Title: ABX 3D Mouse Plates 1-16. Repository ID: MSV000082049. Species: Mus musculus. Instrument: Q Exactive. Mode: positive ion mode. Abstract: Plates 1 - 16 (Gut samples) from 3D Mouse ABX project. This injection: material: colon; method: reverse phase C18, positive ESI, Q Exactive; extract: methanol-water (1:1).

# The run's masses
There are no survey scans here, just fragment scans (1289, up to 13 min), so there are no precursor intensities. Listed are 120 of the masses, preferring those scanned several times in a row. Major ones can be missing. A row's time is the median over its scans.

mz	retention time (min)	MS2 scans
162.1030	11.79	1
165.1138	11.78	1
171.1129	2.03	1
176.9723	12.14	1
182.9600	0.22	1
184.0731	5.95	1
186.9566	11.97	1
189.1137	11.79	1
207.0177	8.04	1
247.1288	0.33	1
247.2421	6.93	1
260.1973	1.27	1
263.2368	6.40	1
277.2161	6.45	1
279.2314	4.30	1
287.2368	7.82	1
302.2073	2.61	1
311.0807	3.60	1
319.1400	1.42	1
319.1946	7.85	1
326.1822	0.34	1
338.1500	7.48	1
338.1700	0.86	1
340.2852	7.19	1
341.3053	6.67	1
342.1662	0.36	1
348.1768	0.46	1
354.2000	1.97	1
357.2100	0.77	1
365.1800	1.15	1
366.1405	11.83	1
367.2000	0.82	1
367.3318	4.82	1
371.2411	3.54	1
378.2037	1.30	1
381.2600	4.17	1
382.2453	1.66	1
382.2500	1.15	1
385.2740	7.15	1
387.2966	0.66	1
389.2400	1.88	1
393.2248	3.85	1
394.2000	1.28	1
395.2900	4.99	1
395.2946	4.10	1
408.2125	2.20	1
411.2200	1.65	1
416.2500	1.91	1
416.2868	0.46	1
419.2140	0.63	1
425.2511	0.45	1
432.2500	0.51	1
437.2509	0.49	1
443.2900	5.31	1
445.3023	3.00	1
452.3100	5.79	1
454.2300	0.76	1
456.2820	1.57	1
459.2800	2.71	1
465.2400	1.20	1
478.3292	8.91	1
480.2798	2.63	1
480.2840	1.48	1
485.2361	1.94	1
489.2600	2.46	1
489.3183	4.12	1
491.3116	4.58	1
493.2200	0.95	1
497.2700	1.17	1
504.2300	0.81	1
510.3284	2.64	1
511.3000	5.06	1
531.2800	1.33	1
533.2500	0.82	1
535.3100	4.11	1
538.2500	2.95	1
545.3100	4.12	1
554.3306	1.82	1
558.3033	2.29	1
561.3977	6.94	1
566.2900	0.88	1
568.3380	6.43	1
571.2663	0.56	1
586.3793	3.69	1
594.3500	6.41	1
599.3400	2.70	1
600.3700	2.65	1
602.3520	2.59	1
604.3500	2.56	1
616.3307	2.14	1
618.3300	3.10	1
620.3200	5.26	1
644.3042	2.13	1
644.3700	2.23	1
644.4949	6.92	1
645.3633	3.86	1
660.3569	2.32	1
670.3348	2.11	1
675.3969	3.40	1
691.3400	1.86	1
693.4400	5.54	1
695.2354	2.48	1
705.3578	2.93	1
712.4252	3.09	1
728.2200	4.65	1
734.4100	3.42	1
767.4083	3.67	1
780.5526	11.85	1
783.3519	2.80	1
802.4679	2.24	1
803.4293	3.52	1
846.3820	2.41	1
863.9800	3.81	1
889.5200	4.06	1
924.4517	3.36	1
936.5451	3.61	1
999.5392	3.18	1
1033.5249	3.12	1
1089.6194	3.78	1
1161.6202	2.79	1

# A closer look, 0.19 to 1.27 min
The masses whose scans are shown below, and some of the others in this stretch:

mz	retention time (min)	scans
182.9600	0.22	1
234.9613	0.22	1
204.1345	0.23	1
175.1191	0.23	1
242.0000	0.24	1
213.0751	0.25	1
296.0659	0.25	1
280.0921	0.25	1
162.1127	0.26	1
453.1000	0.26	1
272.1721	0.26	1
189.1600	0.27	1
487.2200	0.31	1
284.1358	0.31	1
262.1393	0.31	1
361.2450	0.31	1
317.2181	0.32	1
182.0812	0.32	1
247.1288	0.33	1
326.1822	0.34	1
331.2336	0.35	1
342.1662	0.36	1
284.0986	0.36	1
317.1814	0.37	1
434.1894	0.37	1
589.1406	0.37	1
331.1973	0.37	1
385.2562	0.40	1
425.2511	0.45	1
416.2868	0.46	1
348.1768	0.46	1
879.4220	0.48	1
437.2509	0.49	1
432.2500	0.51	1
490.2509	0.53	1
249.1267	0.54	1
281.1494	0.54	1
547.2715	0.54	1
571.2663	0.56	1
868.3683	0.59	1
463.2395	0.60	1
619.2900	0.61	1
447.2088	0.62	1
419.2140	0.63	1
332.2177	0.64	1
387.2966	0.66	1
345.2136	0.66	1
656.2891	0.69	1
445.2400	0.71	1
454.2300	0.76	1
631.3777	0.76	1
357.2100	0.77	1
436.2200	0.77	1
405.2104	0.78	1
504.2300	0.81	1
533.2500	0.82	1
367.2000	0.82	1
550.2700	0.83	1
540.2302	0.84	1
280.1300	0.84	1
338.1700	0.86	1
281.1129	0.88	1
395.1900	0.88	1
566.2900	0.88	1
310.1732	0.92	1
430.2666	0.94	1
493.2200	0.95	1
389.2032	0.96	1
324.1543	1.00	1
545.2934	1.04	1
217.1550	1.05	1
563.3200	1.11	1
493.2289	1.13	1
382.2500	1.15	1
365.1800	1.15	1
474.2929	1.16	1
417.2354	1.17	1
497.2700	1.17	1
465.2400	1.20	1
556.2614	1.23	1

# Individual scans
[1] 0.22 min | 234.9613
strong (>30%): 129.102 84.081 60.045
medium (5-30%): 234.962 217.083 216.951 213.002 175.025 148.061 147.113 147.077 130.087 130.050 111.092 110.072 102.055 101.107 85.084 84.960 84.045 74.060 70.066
Reads as inorganic or metal-containing ion. This scan alone may not settle the call.

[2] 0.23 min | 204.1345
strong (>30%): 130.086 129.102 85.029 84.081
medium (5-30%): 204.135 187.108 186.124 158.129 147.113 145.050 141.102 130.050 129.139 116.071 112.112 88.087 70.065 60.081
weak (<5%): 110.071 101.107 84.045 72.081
[M+H]+ of C8H17N3O3; a weak lead is GK dipeptide, NCCCCC(NC(=O)CN)C(=O)O or something close to it.

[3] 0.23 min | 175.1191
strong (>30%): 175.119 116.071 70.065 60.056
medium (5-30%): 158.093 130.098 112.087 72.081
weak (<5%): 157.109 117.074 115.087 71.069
[M+H]+, C6H14N4O2, N=C(N)NCCCC(N)C(=O)O, Arginine [level 2] Stereochemistry is not determined.

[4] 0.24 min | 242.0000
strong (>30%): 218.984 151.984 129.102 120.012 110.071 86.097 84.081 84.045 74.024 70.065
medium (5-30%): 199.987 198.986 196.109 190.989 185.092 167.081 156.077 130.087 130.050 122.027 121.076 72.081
Reads as inorganic or metal-containing ion. This scan alone may not settle the call.

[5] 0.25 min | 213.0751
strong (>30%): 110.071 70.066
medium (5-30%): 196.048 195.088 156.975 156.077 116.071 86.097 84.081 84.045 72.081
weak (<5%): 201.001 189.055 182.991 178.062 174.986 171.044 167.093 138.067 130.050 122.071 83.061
Elutes with scan 3, and together they fit one molecule, C6H14N4O2, as [M+H]+ there and [M+K]+ here. [M+K]+ of C6H14N4O2; a weak lead is Arginine, NC(N)=NCCCC(N)C(=O)O or something close to it.
Chance of each structure for C6H14N4O2 [M+K]+: Arginine, NC(N)=NCCCC(N)C(=O)O: 0.33 | something else: 0.67

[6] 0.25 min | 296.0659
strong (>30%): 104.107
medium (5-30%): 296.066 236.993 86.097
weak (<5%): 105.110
Likely Glycero-3-phosphocholine, C[N+](C)(C)CCOP(=O)([O-])OCC(O)CO (C8H20NO6P, [M+K]+). Likely class: Glycerophospholipids.
Chance of each structure for C8H20NO6P [M+K]+: Glycero-3-phosphocholine, C[N+](C)(C)CCOP(=O)([O-])OCC(O)CO: 0.87 | something else: 0.13

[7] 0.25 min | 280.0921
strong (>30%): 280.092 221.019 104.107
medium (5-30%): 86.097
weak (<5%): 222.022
Elutes with scan 6, and together they fit one molecule, C8H20NO6P, as [M+K]+ there and [M+Na]+ here. C8H20NO6P, seen as [M+Na]+; assigned to Glycero-3-phosphocholine, C[N+](C)(C)CCOP(=O)([O-])OCC(O)CO.
Chance of each structure for C8H20NO6P [M+Na]+: Glycero-3-phosphocholine, C[N+](C)(C)CCOP(=O)([O-])OCC(O)CO: 0.98 | something else: 0.02

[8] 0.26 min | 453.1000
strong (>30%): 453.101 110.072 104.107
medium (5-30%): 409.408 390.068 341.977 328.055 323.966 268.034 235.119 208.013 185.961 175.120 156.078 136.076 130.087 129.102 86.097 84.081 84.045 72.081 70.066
Small ions: 110.072 C5H8N3+, 104.107 C5H14NO+, 84.081 C5H10N+, 72.081 C4H10N+, 70.066 C4H8N+. Possible markers: 110.072 (histidine immonium), 104.107 (choline), 84.081 (lysine or pipecolate immonium).

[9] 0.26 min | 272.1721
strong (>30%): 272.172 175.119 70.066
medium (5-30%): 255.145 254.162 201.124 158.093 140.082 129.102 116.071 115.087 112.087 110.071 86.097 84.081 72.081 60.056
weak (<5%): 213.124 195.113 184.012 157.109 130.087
C11H22N5O3+; most likely C11H21N5O3 as [M+H]+. No structure assigned. This scan alone may not settle the call.

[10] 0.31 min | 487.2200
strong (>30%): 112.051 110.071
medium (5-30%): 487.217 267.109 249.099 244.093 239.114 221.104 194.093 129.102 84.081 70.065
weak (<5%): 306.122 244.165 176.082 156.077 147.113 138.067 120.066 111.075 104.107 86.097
Small ions: 112.051 C4H6N3O+, 110.071 C5H8N3+, 84.081 C5H10N+, 70.065 C4H8N+. Possible markers: 110.071 (histidine immonium).

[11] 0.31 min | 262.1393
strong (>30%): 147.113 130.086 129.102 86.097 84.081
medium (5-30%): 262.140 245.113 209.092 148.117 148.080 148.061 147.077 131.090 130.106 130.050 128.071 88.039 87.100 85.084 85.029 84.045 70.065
[M+H]+ of C10H19N3O5; a weak lead is Alpha-Aspartyl-lysine, NCCCCC(NC(=O)C(N)CC(=O)O)C(=O)O or something close to it.
Chance of each structure for C10H19N3O5 [M+H]+: Alpha-Aspartyl-lysine, NCCCCC(NC(=O)C(N)CC(=O)O)C(=O)O: 0.37 | H-Lys-Asp-OH, NCCCCC(N)C(=O)NC(CC(=O)O)C(=O)O: 0.05 | something else: 0.58

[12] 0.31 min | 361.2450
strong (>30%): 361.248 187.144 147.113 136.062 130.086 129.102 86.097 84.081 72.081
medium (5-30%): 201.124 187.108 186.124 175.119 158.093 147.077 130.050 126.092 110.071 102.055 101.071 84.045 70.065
[M+H]+ of C16H32N4O5; a weak lead is leucylthreonyllysine, CC(C)CC(N)C(=O)NC(C(=O)NC(CCCCN)C(=O)O)C(C)O or something close to it.

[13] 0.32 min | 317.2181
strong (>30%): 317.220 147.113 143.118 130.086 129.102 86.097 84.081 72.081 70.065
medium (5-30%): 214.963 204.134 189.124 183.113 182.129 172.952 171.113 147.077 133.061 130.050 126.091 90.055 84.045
C14H29N4O4+; most likely C14H28N4O4 as [M+H]+. No structure assigned.
Chance of each structure for C14H28N4O4 [M+H]+: leucylglycyllysine, CC(C)CC(N)C(=O)NCC(=O)NC(CCCCN)C(=O)O: 0.09 | isoleucylglycyllysine, CCC(C)C(N)C(=O)NCC(=O)NC(CCCCN)C(=O)O: 0.07 | glycylisoleucyllysine, CCC(C)C(NC(=O)CN)C(=O)NC(CCCCN)C(=O)O: 0.04 | something else: 0.80

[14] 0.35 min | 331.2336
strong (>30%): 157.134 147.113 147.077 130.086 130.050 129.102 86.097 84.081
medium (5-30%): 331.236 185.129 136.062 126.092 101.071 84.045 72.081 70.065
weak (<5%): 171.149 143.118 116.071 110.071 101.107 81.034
[M+H]+ of C15H30N4O4; a weak lead is alanylisoleucyllysine, CCC(C)C(NC(=O)C(C)N)C(=O)NC(CCCCN)C(=O)O or something close to it.
Chance of each structure for C15H30N4O4 [M+H]+: alanylisoleucyllysine, CCC(C)C(NC(=O)C(C)N)C(=O)NC(CCCCN)C(=O)O: 0.08 | alanylleucyllysine, CC(C)CC(NC(=O)C(C)N)C(=O)NC(CCCCN)C(=O)O: 0.06 | something else: 0.86

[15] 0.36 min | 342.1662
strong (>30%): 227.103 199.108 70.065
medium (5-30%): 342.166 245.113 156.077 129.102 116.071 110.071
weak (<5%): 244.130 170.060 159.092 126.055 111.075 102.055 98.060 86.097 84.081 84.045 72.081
[M+H]+ of C15H23N3O6; probably Pro-Glu-Pro, O=C(O)CCC(NC(=O)C1CCCN1)C(=O)N1CCCC1C(=O)O or a near isomer.

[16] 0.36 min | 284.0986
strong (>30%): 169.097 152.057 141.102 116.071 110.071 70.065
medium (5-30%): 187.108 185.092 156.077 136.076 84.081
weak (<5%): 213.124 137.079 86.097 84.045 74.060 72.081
[M+H]+ of C10H13N5O5; a weak lead is Guanosine, Nc1nc2c(ncn2C2OC(CO)C(O)C2O)c(=O)[nH]1 or something close to it. This scan alone may not settle the call.

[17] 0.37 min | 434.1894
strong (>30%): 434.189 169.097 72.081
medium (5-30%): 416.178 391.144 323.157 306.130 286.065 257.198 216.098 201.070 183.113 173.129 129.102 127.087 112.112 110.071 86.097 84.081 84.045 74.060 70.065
C17H32N5O4S2+; most likely C17H31N5O4S2 as [M+H]+. No structure assigned.

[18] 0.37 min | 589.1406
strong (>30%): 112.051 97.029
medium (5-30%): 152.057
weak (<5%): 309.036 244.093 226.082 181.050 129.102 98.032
[M+H]+ of C19H25N8O12P; a weak lead is Nc1ccn(C2OC(COP(=O)(O)OC3C(CO)OC(n4cnc5c(=O)[nH]c(N)nc54)C3O)C(O)C2O)c(=O)n1 or something close to it.
Chance of each structure for C19H25N8O12P [M+H]+: Nc1ccn(C2OC(COP(=O)(O)OC3C(CO)OC(n4cnc5c(=O)[nH]c(N)nc54)C3O)C(O)C2O)c(=O)n1: 0.16 | Nc1ccn(C2OC(CO)C(OP(=O)(O)OCC3OC(n4cnc5c(=O)[nH]c(N)nc54)C(O)C3O)C2O)c(=O)n1: 0.06 | N=c1ccn(C2OC(CO)C(O)C2OP(=O)(O)OCC2OC(n3cnc4c(O)nc(=N)[nH]c43)C(O)C2O)c(O)n1: 0.03 | something else: 0.75

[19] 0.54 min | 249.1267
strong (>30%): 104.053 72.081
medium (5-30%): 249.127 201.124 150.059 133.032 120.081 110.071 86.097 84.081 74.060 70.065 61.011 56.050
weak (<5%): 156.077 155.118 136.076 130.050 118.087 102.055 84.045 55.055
Level 3: C10H20N2O3S | [M+H]+ | met-val or isomer | NC(CCSC)C(=O)NC(C(=O)O)C(C)C The spectrum does not separate it from CSCCC(NC(=O)C(N)C(C)C)C(=O)O.

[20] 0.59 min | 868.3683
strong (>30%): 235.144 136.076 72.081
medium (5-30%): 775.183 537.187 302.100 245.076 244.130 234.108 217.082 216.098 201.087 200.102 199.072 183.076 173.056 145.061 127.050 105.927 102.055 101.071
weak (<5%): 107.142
Small ions: 173.056 C6H9N2O4+, 136.076 C8H10NO+, 102.055 C4H8NO2+, 101.071 C4H9N2O+, 72.081 C4H10N+. Possible markers: 136.076 (tyrosine immonium).

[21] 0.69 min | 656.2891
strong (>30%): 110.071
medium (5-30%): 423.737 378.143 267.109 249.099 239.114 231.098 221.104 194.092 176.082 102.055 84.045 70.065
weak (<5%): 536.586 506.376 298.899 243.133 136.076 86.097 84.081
C27H42N7O12+; most likely C27H41N7O12 as [M+H]+. No structure assigned.
Chance of each structure for C27H41N7O12 [M+H]+: CC(C)CC(NC(=O)C(CCC(=O)O)NC(=O)C(CCC(=O)O)NC(=O)C(CCC(=O)O)NC(=O)C(N)Cc1cnc[nH]1)C(=O)O (in silico): 0.05 | CCC(C)C(NC(=O)C(CCC(=O)O)NC(=O)C(CCC(=O)O)NC(=O)C(CCC(=O)O)NC(=O)C(N)Cc1cnc[nH]1)C(=O)O (in silico): 0.05 | something else: 0.90

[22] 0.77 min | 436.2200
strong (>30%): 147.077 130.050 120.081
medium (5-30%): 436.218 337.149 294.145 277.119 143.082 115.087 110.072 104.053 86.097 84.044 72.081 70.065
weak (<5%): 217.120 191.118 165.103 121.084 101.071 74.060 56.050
C20H30N5O6+; most likely C20H29N5O6 as [M+H]+. No structure assigned.
Chance of each structure for C20H29N5O6 [M+H]+: CC(N)C(=O)NC(C)C(=O)NC(Cc1ccccc1)C(=O)NC(CCC(N)=O)C(=O)O (in silico): 0.20 | something else: 0.80

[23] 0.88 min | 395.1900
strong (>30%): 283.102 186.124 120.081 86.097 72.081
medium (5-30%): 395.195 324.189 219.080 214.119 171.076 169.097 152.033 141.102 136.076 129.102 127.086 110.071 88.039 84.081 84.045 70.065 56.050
Composition C16H28N4NaO6+; not identified further. Another ion of the same compound would help confirm this.

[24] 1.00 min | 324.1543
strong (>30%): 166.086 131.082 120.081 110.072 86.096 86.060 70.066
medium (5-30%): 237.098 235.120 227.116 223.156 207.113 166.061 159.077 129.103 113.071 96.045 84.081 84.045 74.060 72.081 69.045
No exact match. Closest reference: Glu-Val-Phe, CC(C)C(NC(=O)C(N)CCC(=O)O)C(=O)NC(Cc1ccccc1)C(=O)O ([M+H]+ 394.1973), shifted by -70.0419 (-C4H6O). (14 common, 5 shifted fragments) That gives C15H21N3O5 ([M+H]+). The formula is firmer than the structure.

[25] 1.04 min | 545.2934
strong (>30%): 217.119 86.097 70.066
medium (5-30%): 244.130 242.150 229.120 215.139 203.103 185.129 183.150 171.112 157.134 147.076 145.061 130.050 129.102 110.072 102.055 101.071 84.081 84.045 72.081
C23H41N6O9+; most likely C23H40N6O9 as [M+H]+. No structure assigned.

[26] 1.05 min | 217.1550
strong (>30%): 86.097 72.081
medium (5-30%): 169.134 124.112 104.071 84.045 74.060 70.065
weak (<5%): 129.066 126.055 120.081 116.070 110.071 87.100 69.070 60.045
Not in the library, but it fragments like H-Leu-Ile-OH (CCC(C)C(NC(=O)C(N)CC(C)C)C(=O)O) offset by -28.0313 = -C2H4. (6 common, 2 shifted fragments) Ion C10H21N2O3+, neutral C10H20N2O3. Treat the relationship as a lead only.

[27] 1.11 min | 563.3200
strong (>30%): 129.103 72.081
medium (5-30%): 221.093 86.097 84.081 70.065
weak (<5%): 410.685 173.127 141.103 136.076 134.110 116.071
Small ions: 86.097 C5H12N+, 84.081 C5H10N+, 72.081 C4H10N+, 70.065 C4H8N+. Possible markers: 86.097 (leucine or isoleucine immonium), 84.081 (lysine or pipecolate immonium), 70.065 (proline immonium).

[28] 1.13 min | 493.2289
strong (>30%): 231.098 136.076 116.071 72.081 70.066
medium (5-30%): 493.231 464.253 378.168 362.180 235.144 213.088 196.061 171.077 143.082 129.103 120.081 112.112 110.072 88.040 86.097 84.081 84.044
C23H33N4O8+; most likely C23H32N4O8 as [M+H]+. No structure assigned.
Chance of each structure for C23H32N4O8 [M+H]+: CC(C)C(N)C(=O)NC(Cc1ccc(O)cc1)C(=O)NC(CC(=O)O)C(=O)N1CCCC1C(=O)O (in silico): 0.22 | something else: 0.78

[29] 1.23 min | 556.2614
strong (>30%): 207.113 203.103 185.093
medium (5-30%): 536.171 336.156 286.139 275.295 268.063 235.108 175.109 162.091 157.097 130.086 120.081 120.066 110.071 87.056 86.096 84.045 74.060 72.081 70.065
C24H38N5O10+; most likely C24H37N5O10 as [M+H]+. No structure assigned.
Chance of each structure for C24H37N5O10 [M+H]+: CC(O)C(NC(=O)C(NC(=O)C(NC(=O)C(Cc1ccccc1)NC(=O)C(N)CO)C(C)O)C(C)O)C(=O)O: 0.50 | CC(NC(=O)C(N)Cc1ccc(O)cc1)C(=O)NC(C(=O)NC(C(=O)NC(C(=O)O)C(C)O)C(C)O)C(C)O (in silico): 0.04 | something else: 0.46

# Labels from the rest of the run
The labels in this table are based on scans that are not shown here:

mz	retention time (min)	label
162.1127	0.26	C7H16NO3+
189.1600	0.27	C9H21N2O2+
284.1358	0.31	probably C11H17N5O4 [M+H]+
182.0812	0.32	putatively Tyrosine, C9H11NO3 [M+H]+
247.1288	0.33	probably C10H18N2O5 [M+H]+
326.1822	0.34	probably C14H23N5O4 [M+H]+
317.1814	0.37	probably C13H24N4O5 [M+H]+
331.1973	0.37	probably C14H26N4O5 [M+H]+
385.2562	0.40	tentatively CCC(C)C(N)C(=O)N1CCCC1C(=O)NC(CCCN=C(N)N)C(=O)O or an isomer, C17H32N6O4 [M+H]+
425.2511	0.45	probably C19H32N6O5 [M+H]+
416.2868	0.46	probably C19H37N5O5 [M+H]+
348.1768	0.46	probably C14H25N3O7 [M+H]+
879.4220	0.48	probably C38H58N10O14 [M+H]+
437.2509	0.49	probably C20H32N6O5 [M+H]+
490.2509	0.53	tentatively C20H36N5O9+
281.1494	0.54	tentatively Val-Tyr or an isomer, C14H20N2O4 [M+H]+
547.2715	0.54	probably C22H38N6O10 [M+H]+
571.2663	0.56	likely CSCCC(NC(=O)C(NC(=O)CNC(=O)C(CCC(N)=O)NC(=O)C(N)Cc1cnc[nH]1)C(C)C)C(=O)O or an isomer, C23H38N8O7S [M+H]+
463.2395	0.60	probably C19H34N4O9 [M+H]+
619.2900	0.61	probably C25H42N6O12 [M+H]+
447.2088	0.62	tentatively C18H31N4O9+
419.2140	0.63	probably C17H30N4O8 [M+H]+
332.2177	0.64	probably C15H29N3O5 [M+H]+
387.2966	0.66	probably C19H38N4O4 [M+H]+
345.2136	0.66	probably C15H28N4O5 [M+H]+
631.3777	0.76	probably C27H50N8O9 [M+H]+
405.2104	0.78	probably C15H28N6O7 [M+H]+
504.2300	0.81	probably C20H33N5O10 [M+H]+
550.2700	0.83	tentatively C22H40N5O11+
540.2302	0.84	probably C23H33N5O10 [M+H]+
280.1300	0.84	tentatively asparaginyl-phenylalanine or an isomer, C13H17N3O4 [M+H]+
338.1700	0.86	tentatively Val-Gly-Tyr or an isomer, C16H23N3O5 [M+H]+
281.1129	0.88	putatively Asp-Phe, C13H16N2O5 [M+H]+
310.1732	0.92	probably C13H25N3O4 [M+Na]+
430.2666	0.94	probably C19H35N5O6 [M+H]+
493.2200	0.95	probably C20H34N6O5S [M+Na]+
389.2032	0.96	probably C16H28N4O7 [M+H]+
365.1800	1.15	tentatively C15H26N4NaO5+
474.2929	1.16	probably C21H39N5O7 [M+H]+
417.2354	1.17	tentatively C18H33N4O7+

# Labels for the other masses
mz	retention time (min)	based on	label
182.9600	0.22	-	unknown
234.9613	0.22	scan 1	probably an inorganic or metal-containing ion
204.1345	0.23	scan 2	tentatively GK dipeptide or an isomer, C8H17N3O3 [M+H]+
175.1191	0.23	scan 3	putatively Arginine, C6H14N4O2 [M+H]+
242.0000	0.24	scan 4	probably an inorganic or metal-containing ion
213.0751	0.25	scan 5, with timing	probably [M+K]+ of the molecule that gives 175.1191 (putatively Arginine)
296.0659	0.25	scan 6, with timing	probably [M+K]+ of the molecule that gives 280.0921 (Glycero-3-phosphocholine)
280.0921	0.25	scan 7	Glycero-3-phosphocholine, C8H20NO6P [M+Na]+
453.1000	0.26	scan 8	unknown
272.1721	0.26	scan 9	probably C11H21N5O3 [M+H]+
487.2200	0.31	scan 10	unknown
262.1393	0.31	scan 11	tentatively Alpha-Aspartyl-lysine or an isomer, C10H19N3O5 [M+H]+
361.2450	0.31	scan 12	tentatively leucylthreonyllysine or an isomer, C16H32N4O5 [M+H]+
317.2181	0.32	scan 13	probably C14H28N4O4 [M+H]+
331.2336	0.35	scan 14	tentatively alanylisoleucyllysine or an isomer, C15H30N4O4 [M+H]+
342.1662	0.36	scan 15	likely Pro-Glu-Pro or an isomer, C15H23N3O6 [M+H]+
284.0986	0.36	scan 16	tentatively Guanosine or an isomer, C10H13N5O5 [M+H]+
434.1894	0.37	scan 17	probably C17H31N5O4S2 [M+H]+
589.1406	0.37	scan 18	tentatively Nc1ccn(C2OC(COP(=O)(O)OC3C(CO)OC(n4cnc5c(=O)[nH]c(N)nc54)C3O)C(O)C2O)c(=O)n1 or an isomer, C19H25N8O12P [M+H]+
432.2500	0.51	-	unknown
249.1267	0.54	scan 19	tentatively met-val or an isomer, C10H20N2O3S [M+H]+
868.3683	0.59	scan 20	unknown
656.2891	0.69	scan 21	probably C27H41N7O12 [M+H]+
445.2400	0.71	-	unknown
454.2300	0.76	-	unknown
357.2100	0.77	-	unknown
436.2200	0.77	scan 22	probably C20H29N5O6 [M+H]+
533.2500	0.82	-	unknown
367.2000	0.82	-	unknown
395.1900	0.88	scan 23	probably C16H28N4NaO6+
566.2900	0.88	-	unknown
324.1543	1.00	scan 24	probably C15H21N3O5 [M+H]+
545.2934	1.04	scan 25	probably C23H40N6O9 [M+H]+
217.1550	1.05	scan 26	C10H21N2O3+
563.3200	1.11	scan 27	unknown
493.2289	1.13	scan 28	probably C23H32N4O8 [M+H]+
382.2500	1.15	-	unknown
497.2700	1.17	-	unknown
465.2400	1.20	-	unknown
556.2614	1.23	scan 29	probably C24H37N5O10 [M+H]+

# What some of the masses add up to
- At 0.23 min, 2 masses probably come from one molecule, putatively Arginine (C6H14N4O2): 175.1191 [M+H]+ and 213.0751 [M+K]+.
- At 0.25 min, 2 masses probably come from one molecule, Glycero-3-phosphocholine (C8H20NO6P): 280.0921 [M+Na]+ and 296.0659 [M+K]+.